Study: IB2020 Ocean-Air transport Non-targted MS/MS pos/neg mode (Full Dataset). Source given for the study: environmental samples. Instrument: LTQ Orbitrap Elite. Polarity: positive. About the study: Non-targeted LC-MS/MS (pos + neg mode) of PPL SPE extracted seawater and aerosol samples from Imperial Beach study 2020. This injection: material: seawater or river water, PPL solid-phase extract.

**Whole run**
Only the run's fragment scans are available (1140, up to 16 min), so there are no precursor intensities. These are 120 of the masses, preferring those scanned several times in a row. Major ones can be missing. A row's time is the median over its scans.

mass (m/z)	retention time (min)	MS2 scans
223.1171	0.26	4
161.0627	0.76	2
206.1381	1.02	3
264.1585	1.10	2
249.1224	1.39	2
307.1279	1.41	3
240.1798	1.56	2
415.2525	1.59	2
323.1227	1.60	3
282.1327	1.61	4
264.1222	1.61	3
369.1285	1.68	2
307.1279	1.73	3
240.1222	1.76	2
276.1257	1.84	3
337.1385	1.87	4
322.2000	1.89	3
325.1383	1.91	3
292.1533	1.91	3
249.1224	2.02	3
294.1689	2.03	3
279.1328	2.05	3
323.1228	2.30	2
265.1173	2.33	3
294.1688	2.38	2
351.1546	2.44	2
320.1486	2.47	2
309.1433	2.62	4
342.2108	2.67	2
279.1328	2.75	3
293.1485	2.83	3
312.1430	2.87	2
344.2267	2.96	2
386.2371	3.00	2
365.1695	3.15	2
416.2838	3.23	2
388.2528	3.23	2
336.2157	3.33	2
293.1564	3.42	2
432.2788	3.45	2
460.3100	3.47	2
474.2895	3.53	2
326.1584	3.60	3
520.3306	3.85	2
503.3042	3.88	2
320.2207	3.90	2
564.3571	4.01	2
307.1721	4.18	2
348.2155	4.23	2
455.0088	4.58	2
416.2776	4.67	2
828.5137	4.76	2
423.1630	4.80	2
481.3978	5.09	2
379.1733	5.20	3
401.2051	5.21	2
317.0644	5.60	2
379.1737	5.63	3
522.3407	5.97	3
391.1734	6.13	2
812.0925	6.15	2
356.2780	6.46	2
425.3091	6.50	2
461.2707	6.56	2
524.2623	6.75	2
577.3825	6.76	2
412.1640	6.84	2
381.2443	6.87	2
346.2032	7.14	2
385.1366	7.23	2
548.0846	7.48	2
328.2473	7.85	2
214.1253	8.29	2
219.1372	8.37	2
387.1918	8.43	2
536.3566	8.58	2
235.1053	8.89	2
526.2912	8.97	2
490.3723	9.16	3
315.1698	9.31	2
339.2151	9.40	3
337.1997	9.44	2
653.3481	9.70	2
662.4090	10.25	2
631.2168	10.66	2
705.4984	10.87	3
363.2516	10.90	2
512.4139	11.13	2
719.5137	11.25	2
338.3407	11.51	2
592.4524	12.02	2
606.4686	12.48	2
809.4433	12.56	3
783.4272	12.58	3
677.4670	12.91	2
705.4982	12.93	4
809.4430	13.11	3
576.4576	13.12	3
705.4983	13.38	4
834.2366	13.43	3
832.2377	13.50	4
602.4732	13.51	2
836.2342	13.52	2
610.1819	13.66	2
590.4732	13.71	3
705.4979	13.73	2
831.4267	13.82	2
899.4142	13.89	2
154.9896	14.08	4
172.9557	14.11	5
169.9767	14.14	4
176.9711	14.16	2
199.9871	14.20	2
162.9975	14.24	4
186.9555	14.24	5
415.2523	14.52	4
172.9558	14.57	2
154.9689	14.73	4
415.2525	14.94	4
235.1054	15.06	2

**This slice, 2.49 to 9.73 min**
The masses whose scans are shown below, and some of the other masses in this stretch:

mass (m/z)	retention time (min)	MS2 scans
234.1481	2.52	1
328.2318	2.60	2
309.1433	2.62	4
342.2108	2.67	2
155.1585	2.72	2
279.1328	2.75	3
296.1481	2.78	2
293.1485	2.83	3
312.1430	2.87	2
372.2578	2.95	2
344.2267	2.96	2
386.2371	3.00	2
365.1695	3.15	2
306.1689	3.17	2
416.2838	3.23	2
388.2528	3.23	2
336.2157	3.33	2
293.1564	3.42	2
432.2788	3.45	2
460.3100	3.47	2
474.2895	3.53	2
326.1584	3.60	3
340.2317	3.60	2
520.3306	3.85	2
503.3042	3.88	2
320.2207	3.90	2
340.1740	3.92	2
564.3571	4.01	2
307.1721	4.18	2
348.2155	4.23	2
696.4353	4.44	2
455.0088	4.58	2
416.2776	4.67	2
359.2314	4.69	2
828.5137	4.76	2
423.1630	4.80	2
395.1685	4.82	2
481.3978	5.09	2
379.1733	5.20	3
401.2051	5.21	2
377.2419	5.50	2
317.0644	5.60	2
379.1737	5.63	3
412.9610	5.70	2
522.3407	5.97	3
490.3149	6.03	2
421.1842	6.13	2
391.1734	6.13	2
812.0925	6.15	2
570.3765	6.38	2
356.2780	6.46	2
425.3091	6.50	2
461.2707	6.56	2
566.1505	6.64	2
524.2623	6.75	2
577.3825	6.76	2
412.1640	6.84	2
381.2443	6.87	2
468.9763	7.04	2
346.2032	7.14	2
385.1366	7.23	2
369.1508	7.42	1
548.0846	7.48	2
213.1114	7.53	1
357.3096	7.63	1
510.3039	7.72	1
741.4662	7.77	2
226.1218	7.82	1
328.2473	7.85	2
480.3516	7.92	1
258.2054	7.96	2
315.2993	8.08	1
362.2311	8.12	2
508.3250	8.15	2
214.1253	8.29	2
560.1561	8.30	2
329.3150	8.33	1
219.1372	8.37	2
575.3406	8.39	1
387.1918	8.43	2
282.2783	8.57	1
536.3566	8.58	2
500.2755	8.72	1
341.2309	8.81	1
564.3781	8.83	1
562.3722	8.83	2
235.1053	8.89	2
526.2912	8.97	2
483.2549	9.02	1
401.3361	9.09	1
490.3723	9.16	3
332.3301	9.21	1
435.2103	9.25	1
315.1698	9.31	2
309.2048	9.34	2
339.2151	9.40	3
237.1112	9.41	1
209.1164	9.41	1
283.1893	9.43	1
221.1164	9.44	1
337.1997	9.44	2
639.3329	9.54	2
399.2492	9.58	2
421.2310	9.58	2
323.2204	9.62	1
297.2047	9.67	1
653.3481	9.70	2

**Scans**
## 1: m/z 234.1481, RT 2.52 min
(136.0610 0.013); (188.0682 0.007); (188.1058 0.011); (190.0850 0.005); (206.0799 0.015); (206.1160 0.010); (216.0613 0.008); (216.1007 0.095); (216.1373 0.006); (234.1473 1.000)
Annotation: Composition C14H20NO2+; not identified further. A better scan would help confirm this.

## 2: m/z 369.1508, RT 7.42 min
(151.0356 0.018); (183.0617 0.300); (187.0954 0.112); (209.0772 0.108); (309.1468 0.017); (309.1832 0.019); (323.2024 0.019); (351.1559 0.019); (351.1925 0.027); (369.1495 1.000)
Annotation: Likely formula C16H26O8 ([M+Na]+, ion C16H26NaO8+).
Possible structures for C16H26O8 [M+Na]+ (probability):
COC(=O)CCCCC(=O)OCCOC(=O)CCCCC(=O)OC (in silico): 14%
COC(=O)CCCCC(=O)COCOC(=O)CCCCC(=O)OC: 6%
not listed: 80%
Assigned peaks:
369.1495 C16H26NaO8+ (precursor)
209.0772 C9H14NaO4+
187.0954 C9H15O4+
183.0617 C7H12NaO4+
151.0356 C6H8NaO3+

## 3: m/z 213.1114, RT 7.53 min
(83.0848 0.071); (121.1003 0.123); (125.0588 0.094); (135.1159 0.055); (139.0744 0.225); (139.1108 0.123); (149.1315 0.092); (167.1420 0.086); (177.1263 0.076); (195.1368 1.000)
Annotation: Tentative composition C11H17O4+.

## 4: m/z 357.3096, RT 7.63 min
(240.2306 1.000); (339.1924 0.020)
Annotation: Composition C20H41N2O3+; not identified further.
Possible structures for C20H41N2O3 [M]+ (probability):
CCCCCCCCCCCC(=O)NCCC[N+](C)(C)CC(=O)OC: 11%
not listed: 89%
Assigned peaks:
240.2306 C15H30NO+

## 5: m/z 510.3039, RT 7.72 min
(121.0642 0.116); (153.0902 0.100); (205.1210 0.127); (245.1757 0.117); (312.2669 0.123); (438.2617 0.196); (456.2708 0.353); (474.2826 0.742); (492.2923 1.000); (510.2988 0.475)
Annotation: Composition C27H44NO8+; not identified further.
Assigned peaks:
510.2988 C27H44NO8+ (precursor)
492.2923 C27H42NO7+
474.2826 C27H40NO6+
456.2708 C27H38NO5+
438.2617 C27H36NO4+
312.2669 C22H34N+
245.1757 C16H23NO+•
205.1210 C13H17O2+
153.0902 C9H13O2+
121.0642 C8H9O+

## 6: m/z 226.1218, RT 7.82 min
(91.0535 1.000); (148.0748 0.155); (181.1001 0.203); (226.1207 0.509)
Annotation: Likely formula C15H15NO ([M+H]+, ion C15H16NO+).
Possible structures for C15H15NO [M+H]+ (probability):
N,N-dibenzylformamide, O=CN(Cc1ccccc1)Cc1ccccc1: 35%
N-Benzyl-2-phenylacetamide, O=C(Cc1ccccc1)NCc1ccccc1: 12%
not listed: 53%
Assigned peaks:
226.1207 C15H16NO+ (precursor)
181.1001 C14H13+
148.0748 C9H10NO+
91.0535 C7H7+

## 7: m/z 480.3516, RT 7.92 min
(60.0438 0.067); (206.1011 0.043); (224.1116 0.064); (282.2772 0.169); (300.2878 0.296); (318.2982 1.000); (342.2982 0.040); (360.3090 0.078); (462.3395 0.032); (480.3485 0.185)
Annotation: Composition C24H50NO8+; not identified further.
Assigned peaks:
480.3485 C24H50NO8+ (precursor)
360.3090 C20H42NO4+
342.2982 C20H40NO3+
318.2982 C18H40NO3+
300.2878 C18H38NO2+
282.2772 C18H36NO+
224.1116 C8H18NO6+
206.1011 C8H16NO5+
60.0438 C2H6NO+

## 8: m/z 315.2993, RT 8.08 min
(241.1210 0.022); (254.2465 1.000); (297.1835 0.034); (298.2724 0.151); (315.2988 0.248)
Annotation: Likely formula C18H38N2O2 ([M+H]+, ion C18H39N2O2+).
Possible structures for C18H38N2O2 [M+H]+ (probability):
N-[2-(2-hydroxyethylamino)ethyl]tetradecanamide, CCCCCCCCCCCCCC(=O)NCCNCCO: 18%
not listed: 82%
Assigned peaks:
315.2988 C18H39N2O2+ (precursor)
298.2724 C18H36NO2+
254.2465 C16H32NO+

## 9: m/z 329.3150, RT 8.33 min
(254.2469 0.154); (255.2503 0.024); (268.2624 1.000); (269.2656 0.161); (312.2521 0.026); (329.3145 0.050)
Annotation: Composition C19H41N2O2+; not identified further.
Possible structures for C19H40N2O2 [M+H]+ (probability):
N,N-dimethyl-3-(tetradecanoylamino)propan-1-amine oxide, CCCCCCCCCCCCCC(=O)NCCC[N+](C)(C)[O-]: 28%
N-[2-(2-hydroxyethylamino)ethyl]pentadecanamide, CCCCCCCCCCCCCCC(=O)NCCNCCO: 4%
not listed: 68%
Assigned peaks:
329.3145 C19H41N2O2+ (precursor)
268.2624 C17H34NO+
254.2469 C16H32NO+

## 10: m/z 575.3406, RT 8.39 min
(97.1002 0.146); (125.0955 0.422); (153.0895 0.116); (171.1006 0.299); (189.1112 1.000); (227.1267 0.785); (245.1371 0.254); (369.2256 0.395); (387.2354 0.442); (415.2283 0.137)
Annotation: Likely formula C29H50O11 ([M+H]+, ion C29H51O11+).
Assigned peaks:
387.2354 C20H35O7+
369.2256 C20H33O6+
245.1371 C12H21O5+
227.1267 C12H19O4+
189.1112 C9H17O4+
171.1006 C9H15O3+
153.0895 C9H13O2+
125.0955 C8H13O+
97.1002 C7H13+

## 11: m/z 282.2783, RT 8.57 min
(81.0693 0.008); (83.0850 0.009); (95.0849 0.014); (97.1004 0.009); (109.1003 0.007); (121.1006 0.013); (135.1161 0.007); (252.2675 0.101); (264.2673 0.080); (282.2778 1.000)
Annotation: Composition C18H36NO+; not identified further.
Assigned peaks:
282.2778 C18H36NO+ (precursor)
264.2673 C18H34N+
252.2675 C17H34N+
135.1161 C10H15+
121.1006 C9H13+
109.1003 C8H13+
97.1004 C7H13+
95.0849 C7H11+
83.0850 C6H11+
81.0693 C6H9+

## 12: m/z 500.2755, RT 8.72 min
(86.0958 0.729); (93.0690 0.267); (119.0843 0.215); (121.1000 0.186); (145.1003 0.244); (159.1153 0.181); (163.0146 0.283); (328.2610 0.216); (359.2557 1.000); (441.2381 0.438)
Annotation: Composition C25H43NO7P+; not identified further. Class: Glycerophospholipids.
Assigned peaks:
441.2381 C23H38O6P+
359.2557 C23H35O3+
328.2610 C22H34NO+
163.0146 C5H8O4P+
159.1153 C12H15+
145.1003 C11H13+
121.1000 C9H13+
119.0843 C9H11+
93.0690 C7H9+
86.0958 C5H12N+

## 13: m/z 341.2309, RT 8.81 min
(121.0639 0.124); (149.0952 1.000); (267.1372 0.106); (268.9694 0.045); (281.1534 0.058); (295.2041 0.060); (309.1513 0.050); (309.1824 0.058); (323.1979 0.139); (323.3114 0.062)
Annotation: Tentative composition C19H33O5+.
Possible structures for C19H32O5 [M+H]+ (probability):
CC(C)COC1OC2OC3(C)CCC4C(C)CCC(C1C)C24OO3: 5%
CCCCOC1OC2OC3(C)CCC4C(C)CCC(C1C)C24OO3: 3%
manadoperoxide B, CCC=C(C)C=CCCCC1(OC)CC(C)C(CC(=O)OC)OO1: 3%
not listed: 89%
Assigned peaks:
149.0952 C10H13O+
121.0639 C8H9O+

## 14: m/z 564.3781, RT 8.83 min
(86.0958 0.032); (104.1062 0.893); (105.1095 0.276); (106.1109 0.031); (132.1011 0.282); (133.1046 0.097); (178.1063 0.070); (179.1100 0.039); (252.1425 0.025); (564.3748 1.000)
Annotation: [M+H]+ of C32H51NO7; a weak lead is LDGCC 22:6, CCC=CCC=CCC=CCC=CCC=CCC=CCCC(=O)OCC(O)COC(OCC[N+](C)(C)C)C(=O)[O-] or something close to it. What was isolated is the M+2 isotope of that ion.

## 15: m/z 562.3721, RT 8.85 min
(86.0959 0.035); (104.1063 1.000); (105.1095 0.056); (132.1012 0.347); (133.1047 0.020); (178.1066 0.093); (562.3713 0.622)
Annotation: [M+H]+ of C32H51NO7; a weak lead is LDGCC 22:6, CCC=CCC=CCC=CCC=CCC=CCC=CCCC(=O)OCC(O)COC(OCC[N+](C)(C)C)C(=O)[O-] or something close to it.
Assigned peaks:
562.3713 C32H52NO7+ (precursor)
178.1066 C7H16NO4+
132.1012 C6H14NO2+
104.1063 C5H14NO+

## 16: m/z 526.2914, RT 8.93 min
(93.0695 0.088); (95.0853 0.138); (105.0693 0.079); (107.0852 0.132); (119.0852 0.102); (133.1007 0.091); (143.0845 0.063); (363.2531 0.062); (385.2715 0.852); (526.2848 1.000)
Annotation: [M+H]+ of LPE 22:6, C27H44NO7P (rule-based lipid annotation). The chain is known only by its carbons and double bonds.
Assigned peaks:
526.2848 C27H45NO7P+ (precursor)
385.2715 C25H37O3+
143.0845 C11H11+
133.1007 C10H13+
119.0852 C9H11+
107.0852 C8H11+
105.0693 C8H9+
95.0853 C7H11+
93.0695 C7H9+

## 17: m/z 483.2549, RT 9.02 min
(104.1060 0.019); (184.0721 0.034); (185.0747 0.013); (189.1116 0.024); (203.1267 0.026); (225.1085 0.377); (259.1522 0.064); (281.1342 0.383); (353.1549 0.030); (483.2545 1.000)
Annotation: Likely formula C23H40O9 ([M+Na]+, ion C23H40NaO9+).
Assigned peaks:
483.2545 C23H40NaO9+ (precursor)
353.1549 C16H26NaO7+
281.1342 C13H22NaO5+
259.1522 C13H23O5+
225.1085 C10H18NaO4+
203.1267 C10H19O4+
189.1116 C9H17O4+

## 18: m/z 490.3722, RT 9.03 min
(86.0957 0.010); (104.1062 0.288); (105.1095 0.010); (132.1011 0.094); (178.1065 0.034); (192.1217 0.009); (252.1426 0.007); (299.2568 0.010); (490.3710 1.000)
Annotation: Composition C26H52NO7+; not identified further.
Assigned peaks:
490.3710 C26H52NO7+ (precursor)
178.1065 C7H16NO4+
132.1011 C6H14NO2+
104.1062 C5H14NO+

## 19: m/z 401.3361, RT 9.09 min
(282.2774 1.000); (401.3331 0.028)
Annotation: Likely formula C22H44N2O4 ([M+H]+, ion C22H45N2O4+). A better scan would help confirm this.
Possible structures for C22H44N2O4 [M+H]+ (probability):
CCCCCCCCCCCCCCCC(=O)NCCN(CCO)CC(=O)O: 33%
CCCCCCCCCCCCCCCC(=O)NCCN(CC(=O)O)C(C)O: 4%
not listed: 63%
Assigned peaks:
401.3331 C22H45N2O4+ (precursor)
282.2774 C18H36NO+

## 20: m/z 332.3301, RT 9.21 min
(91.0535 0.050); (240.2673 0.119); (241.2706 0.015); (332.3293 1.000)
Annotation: [M]+ of C23H42N: Benzyl-dimethyl-tetradecylammonium, CCCCCCCCCCCCCC[N+](C)(C)Cc1ccccc1, or an isomer much like it.
Assigned peaks:
332.3293 C23H42N+ (precursor)
240.2673 C16H34N+
91.0535 C7H7+

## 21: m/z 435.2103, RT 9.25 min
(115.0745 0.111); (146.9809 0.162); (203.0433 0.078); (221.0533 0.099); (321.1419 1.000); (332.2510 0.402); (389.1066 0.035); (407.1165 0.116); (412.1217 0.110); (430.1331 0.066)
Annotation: Likely formula C18H37O8P ([M+Na]+, ion C18H37NaO8P+).
Possible structures for C18H37O8P [M+Na]+ (probability):
bis(2-butoxyethyl) 2-(4-oxobutoxy)ethyl phosphate, CCCCOCCOP(=O)(OCCOCCCC)OCCOCCCC=O: 11%
CCCCOCCOP(=O)(OCCOCCCC)OCCOC(=O)CCC (in silico): 8%
CCCCOCCOP(=O)(OCCOCCCC)OCCOC(=O)C(C)C (in silico): 3%
not listed: 78%
Assigned peaks:
321.1419 C12H27NaO6P+
221.0533 C6H15NaO5P+
203.0433 C6H13NaO4P+
146.9809 C2H5NaO4P+
115.0745 C6H11O2+

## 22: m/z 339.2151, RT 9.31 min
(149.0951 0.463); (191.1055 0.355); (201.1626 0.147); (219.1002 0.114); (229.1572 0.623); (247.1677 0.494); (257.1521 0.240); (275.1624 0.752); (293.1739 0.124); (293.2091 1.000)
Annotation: Composition C19H31O5+; not identified further.
Assigned peaks:
293.2091 C18H29O3+
275.1624 C17H23O3+
257.1521 C17H21O2+
247.1677 C16H23O2+
229.1572 C16H21O+
201.1626 C15H21+
191.1055 C12H15O2+
149.0951 C10H13O+

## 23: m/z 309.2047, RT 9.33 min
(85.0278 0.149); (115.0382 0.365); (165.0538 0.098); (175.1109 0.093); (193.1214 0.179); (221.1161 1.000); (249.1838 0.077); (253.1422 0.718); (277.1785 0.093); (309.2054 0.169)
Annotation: Composition C18H29O4+; not identified further.
Assigned peaks:
309.2054 C18H29O4+ (precursor)
277.1785 C17H25O3+
253.1422 C14H21O4+
249.1838 C16H25O2+
221.1161 C13H17O3+
193.1214 C12H17O2+
175.1109 C12H15O+
165.0538 C9H9O3+
115.0382 C5H7O3+
85.0278 C4H5O2+

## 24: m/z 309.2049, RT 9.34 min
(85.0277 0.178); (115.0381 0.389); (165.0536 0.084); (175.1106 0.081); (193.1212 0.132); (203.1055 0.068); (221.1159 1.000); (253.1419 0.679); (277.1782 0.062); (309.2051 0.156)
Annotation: Composition C18H29O4+; not identified further.
Assigned peaks:
309.2051 C18H29O4+ (precursor)
277.1782 C17H25O3+
253.1419 C14H21O4+
221.1159 C13H17O3+
193.1212 C12H17O2+
175.1106 C12H15O+
165.0536 C9H9O3+
115.0381 C5H7O3+
85.0277 C4H5O2+

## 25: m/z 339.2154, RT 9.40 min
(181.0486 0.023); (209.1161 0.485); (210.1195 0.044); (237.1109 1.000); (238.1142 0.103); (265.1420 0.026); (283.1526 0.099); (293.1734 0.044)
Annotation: Likely formula C19H30O5 ([M+H]+, ion C19H31O5+).
Assigned peaks:
293.1734 C17H25O4+
283.1526 C15H23O5+
237.1109 C13H17O4+
209.1161 C12H17O3+

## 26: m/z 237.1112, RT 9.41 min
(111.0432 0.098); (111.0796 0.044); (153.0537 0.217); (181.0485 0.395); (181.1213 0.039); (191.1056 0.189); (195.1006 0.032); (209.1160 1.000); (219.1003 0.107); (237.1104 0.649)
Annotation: Composition C13H17O4+; not identified further.
Assigned peaks:
237.1104 C13H17O4+ (precursor)
219.1003 C13H15O3+
209.1160 C12H17O3+
191.1056 C12H15O2+
181.0485 C9H9O4+
153.0537 C8H9O3+
111.0796 C7H11O+
111.0432 C6H7O2+

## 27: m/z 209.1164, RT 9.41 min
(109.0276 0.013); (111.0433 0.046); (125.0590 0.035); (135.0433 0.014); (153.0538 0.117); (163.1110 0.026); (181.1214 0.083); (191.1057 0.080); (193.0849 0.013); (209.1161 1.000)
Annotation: Composition C12H17O3+; not identified further.
Assigned peaks:
209.1161 C12H17O3+ (precursor)
193.0849 C11H13O3+
191.1057 C12H15O2+
181.1214 C11H17O2+
163.1110 C11H15O+
153.0538 C8H9O3+
135.0433 C8H7O2+
125.0590 C7H9O2+
111.0433 C6H7O2+
109.0276 C6H5O2+

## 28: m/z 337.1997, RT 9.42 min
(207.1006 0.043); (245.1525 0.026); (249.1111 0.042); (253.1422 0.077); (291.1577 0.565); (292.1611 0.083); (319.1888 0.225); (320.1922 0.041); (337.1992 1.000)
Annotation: Likely formula C19H28O5 ([M+H]+, ion C19H29O5+).
Assigned peaks:
337.1992 C19H29O5+ (precursor)
319.1888 C19H27O4+
291.1577 C17H23O4+
253.1422 C14H21O4+
249.1111 C14H17O4+
245.1525 C16H21O2+
207.1006 C12H15O3+

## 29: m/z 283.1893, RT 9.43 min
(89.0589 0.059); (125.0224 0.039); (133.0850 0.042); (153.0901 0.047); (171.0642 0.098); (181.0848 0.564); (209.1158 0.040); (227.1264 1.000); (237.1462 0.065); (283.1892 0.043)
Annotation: Likely formula C16H26O4 ([M+H]+, ion C16H27O4+).
Assigned peaks:
283.1892 C16H27O4+ (precursor)
237.1462 C14H21O3+
227.1264 C12H19O4+
181.0848 C10H13O3+
171.0642 C8H11O4+
153.0901 C9H13O2+

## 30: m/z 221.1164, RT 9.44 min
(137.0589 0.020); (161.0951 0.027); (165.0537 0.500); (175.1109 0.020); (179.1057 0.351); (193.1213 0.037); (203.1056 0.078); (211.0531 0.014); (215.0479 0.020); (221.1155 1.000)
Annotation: Composition C13H17O3+; not identified further.
Assigned peaks:
221.1155 C13H17O3+ (precursor)
203.1056 C13H15O2+
193.1213 C12H17O2+
179.1057 C11H15O2+
175.1109 C12H15O+
165.0537 C9H9O3+
161.0951 C11H13O+
137.0589 C8H9O2+

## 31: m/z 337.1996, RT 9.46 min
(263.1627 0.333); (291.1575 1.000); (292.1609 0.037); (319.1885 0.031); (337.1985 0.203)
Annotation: Likely formula C19H28O5 ([M+H]+, ion C19H29O5+).
Assigned peaks:
337.1985 C19H29O5+ (precursor)
291.1575 C17H23O4+
263.1627 C16H23O3+

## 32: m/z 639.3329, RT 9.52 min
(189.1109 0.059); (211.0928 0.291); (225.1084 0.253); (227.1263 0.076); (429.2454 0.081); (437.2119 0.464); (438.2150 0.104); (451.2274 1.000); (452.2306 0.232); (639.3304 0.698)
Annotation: Likely formula C31H52O12 ([M+Na]+, ion C31H52NaO12+). Class: Glycerolipids.
Assigned peaks:
639.3304 C31H52NaO12+ (precursor)
451.2274 C22H36NaO8+
437.2119 C21H34NaO8+
429.2454 C22H37O8+
227.1263 C12H19O4+
225.1084 C10H18NaO4+
211.0928 C9H16NaO4+
189.1109 C9H17O4+

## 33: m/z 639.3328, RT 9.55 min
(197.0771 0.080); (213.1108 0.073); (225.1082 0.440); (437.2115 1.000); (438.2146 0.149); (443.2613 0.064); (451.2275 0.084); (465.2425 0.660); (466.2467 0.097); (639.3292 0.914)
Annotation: Likely formula C31H52O12 ([M+Na]+, ion C31H52NaO12+).
Assigned peaks:
639.3292 C31H52NaO12+ (precursor)
465.2425 C23H38NaO8+
451.2275 C22H36NaO8+
443.2613 C23H39O8+
437.2115 C21H34NaO8+
225.1082 C10H18NaO4+
213.1108 C11H17O4+
197.0771 C8H14NaO4+

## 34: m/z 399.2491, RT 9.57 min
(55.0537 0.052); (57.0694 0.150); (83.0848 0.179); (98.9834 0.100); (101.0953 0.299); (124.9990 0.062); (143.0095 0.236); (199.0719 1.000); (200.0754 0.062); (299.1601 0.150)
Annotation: [M+H]+, C18H39O7P, CCCCOCCOP(=O)(OCCOCCCC)OCCOCCCC, Tri(butoxyethyl)phosphate [level 2].
Assigned peaks:
299.1601 C12H28O6P+
199.0719 C6H16O5P+
143.0095 C2H8O5P+
124.9990 C2H6O4P+
101.0953 C6H13O+
98.9834 H4O4P+
83.0848 C6H11+
57.0694 C4H9+

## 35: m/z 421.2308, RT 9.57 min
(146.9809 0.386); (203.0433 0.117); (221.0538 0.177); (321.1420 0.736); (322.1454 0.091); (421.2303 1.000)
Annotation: Elutes with scan 34, and together they fit one molecule, C18H39O7P, as [M+H]+ there and [M+Na]+ here. So this ion is probably C18H39NaO7P+.
Possible structures for C18H39O7P [M+Na]+ (probability):
Tri(butoxyethyl)phosphate, CCCCOCCOP(=O)(OCCOCCCC)OCCOCCCC: 17%
not listed: 83%
Assigned peaks:
421.2303 C18H39NaO7P+ (precursor)
321.1420 C12H27NaO6P+
221.0538 C6H15NaO5P+
203.0433 C6H13NaO4P+
146.9809 C2H5NaO4P+

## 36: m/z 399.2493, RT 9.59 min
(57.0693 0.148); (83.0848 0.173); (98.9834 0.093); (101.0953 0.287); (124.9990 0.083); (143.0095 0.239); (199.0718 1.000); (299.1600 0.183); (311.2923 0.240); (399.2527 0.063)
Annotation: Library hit: Tri(butoxyethyl)phosphate; C18H39O7P; [M+H]+; CCCCOCCOP(=O)(OCCOCCCC)OCCOCCCC.
Assigned peaks:
299.1600 C12H28O6P+
199.0718 C6H16O5P+
143.0095 C2H8O5P+
124.9990 C2H6O4P+
101.0953 C6H13O+
98.9834 H4O4P+
83.0848 C6H11+
57.0693 C4H9+

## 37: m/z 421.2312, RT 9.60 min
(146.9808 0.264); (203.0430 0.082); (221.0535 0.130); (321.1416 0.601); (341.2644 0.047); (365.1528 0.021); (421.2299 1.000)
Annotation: Comes out with scan 34, and together they fit one molecule, C18H39O7P, as [M+H]+ there and [M+Na]+ here. The ion is then C18H39NaO7P+.
Possible structures for C18H39O7P [M+Na]+ (probability):
Tri(butoxyethyl)phosphate, CCCCOCCOP(=O)(OCCOCCCC)OCCOCCCC: 17%
not listed: 83%
Assigned peaks:
421.2299 C18H39NaO7P+ (precursor)
341.2644 C18H38NaO4+
321.1416 C12H27NaO6P+
221.0535 C6H15NaO5P+
203.0430 C6H13NaO4P+
146.9808 C2H5NaO4P+

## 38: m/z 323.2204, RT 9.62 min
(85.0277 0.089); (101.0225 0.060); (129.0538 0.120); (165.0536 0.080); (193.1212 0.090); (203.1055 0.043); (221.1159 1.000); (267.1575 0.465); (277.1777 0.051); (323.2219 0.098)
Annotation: Likely formula C19H30O4 ([M+H]+, ion C19H31O4+).
Assigned peaks:
323.2219 C19H31O4+ (precursor)
277.1777 C17H25O3+
267.1575 C15H23O4+
221.1159 C13H17O3+
193.1212 C12H17O2+
165.0536 C9H9O3+
129.0538 C6H9O3+
101.0225 C4H5O3+
85.0277 C4H5O2+

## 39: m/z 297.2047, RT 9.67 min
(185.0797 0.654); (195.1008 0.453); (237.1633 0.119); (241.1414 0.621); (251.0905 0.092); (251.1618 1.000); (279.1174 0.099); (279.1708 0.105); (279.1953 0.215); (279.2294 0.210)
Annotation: Composition C17H29O4+; not identified further.
Possible structures for C17H28O4 [M+H]+ (probability):
CCOC1OC2OC3(C)CCC4C(C)CCC(C1C)C24O3: 20%
1-O-butyl 7-O-ethyl 5-butan-2-ylhept-2-ynedioate, CCCCOC(=O)C#CCC(CC(=O)OCC)C(C)CC: 9%
not listed: 71%
Assigned peaks:
251.1618 C15H23O3+
241.1414 C13H21O4+
195.1008 C11H15O3+
185.0797 C9H13O4+

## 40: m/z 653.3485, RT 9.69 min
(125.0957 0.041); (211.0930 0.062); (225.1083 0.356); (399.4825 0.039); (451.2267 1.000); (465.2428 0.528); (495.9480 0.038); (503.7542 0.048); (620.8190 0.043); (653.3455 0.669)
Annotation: Likely formula C32H54O12 ([M+Na]+, ion C32H54NaO12+).
Assigned peaks:
653.3455 C32H54NaO12+ (precursor)
465.2428 C23H38NaO8+
451.2267 C22H36NaO8+
225.1083 C10H18NaO4+
211.0930 C9H16NaO4+
125.0957 C8H13O+

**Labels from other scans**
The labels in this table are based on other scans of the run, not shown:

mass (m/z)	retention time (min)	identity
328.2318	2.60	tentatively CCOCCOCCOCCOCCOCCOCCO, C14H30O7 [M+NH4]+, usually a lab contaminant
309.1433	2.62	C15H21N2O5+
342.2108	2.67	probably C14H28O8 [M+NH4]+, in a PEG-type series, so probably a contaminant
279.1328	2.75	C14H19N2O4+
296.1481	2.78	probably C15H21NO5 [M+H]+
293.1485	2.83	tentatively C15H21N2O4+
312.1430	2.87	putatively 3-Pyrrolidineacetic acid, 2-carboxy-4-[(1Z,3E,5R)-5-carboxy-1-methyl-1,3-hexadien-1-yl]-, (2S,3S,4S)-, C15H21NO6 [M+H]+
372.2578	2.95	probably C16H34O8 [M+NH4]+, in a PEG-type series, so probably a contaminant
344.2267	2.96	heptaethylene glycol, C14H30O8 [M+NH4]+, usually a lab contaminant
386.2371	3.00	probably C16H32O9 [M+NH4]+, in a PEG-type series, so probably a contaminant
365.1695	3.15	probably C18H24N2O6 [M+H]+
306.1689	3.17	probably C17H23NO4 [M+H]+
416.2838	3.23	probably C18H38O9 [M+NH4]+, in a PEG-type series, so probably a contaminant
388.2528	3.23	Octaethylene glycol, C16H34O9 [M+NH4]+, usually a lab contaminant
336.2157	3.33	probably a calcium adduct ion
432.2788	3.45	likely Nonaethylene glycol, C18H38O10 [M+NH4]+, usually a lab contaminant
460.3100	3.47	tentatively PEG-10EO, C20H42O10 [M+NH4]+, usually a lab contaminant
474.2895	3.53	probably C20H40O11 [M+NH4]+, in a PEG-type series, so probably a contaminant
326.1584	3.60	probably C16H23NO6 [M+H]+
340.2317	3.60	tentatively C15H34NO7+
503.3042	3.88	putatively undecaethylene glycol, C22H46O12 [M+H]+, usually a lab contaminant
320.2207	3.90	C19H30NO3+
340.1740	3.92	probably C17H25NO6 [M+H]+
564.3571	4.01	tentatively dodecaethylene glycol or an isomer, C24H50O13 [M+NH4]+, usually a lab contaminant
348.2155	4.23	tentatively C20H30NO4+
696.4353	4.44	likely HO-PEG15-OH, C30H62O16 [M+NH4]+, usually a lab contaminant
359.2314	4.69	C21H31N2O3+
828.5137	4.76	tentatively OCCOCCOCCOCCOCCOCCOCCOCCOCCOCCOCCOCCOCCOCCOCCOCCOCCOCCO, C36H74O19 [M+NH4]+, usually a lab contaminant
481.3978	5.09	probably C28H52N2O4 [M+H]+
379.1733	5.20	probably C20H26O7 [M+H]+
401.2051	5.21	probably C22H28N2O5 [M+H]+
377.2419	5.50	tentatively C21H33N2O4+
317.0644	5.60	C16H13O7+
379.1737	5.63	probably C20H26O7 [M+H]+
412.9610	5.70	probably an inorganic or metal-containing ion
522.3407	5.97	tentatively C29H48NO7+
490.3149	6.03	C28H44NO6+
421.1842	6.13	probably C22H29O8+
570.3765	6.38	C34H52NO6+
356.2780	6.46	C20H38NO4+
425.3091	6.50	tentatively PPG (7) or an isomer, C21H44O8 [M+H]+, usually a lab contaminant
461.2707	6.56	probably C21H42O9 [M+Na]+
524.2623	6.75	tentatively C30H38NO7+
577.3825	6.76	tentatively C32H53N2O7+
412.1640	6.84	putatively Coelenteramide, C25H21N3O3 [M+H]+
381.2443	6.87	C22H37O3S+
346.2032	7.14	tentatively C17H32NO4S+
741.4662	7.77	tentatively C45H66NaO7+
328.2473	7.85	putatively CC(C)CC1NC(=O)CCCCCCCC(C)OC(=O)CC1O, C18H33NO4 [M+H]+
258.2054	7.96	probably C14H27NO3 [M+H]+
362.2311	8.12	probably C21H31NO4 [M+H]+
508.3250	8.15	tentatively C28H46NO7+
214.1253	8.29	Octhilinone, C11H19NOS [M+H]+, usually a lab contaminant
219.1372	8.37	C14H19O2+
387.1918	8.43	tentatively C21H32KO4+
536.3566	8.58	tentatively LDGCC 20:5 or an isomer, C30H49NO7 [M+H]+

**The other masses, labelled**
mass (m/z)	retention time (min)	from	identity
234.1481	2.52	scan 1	probably C14H20NO2+
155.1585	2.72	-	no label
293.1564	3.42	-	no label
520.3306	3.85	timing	probably [M+NH4]+ of the molecule that gives 503.3042 (putatively undecaethylene glycol), usually a lab contaminant
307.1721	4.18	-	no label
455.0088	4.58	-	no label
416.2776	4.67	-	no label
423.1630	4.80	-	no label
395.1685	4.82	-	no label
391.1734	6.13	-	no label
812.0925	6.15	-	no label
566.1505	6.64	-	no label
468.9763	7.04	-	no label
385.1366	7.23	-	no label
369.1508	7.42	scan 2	probably C16H26O8 [M+Na]+
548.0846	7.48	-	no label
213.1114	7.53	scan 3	tentatively C11H17O4+
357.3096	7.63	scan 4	C20H41N2O3+
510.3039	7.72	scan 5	C27H44NO8+
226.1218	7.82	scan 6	probably C15H15NO [M+H]+
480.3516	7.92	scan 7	C24H50NO8+
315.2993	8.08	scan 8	probably C18H38N2O2 [M+H]+
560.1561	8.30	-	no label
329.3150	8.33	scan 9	C19H41N2O2+
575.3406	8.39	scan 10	probably C29H50O11 [M+H]+
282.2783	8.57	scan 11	C18H36NO+
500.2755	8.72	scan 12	C25H43NO7P+
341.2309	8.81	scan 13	tentatively C19H33O5+
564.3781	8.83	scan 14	perhaps an isotope peak of C32H52NO7+
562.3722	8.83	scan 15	tentatively LDGCC 22:6 or an isomer, C32H51NO7 [M+H]+
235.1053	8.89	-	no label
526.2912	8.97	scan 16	LPE 22:6, C27H44NO7P [M+H]+
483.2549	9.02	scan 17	probably C23H40O9 [M+Na]+
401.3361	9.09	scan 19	probably C22H44N2O4 [M+H]+
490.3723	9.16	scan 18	C26H52NO7+
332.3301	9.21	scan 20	Benzyl-dimethyl-tetradecylammonium or an isomer, C23H42N [M]+, usually a lab contaminant
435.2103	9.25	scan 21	probably C18H37O8P [M+Na]+
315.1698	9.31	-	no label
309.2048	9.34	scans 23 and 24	C18H29O4+
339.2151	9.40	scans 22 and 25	probably C19H30O5 [M+H]+
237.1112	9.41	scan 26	C13H17O4+
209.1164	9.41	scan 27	C12H17O3+
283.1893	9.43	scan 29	probably C16H26O4 [M+H]+
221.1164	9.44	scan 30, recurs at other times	C13H17O3+ (perhaps background, or a peak's tail)
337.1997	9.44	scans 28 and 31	probably C19H28O5 [M+H]+
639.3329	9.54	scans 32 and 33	probably C31H52O12 [M+Na]+
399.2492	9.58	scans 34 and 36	putatively Tri(butoxyethyl)phosphate, C18H39O7P [M+H]+, usually a lab contaminant
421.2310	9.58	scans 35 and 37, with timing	probably [M+Na]+ of the molecule that gives 399.2492 (putatively Tri(butoxyethyl)phosphate), usually a lab contaminant
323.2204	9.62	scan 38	probably C19H30O4 [M+H]+
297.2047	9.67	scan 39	C17H29O4+
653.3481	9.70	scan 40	probably C32H54O12 [M+Na]+

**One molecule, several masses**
- At 3.88 min, 2 masses probably come from one molecule, putatively undecaethylene glycol (C22H46O12), usually a lab contaminant: 503.3042 [M+H]+ and 520.3306 [M+NH4]+.
- At 9.58 min, 2 masses probably come from one molecule, putatively Tri(butoxyethyl)phosphate (C18H39O7P), usually a lab contaminant: 399.2492 [M+H]+ and 421.2310 [M+Na]+.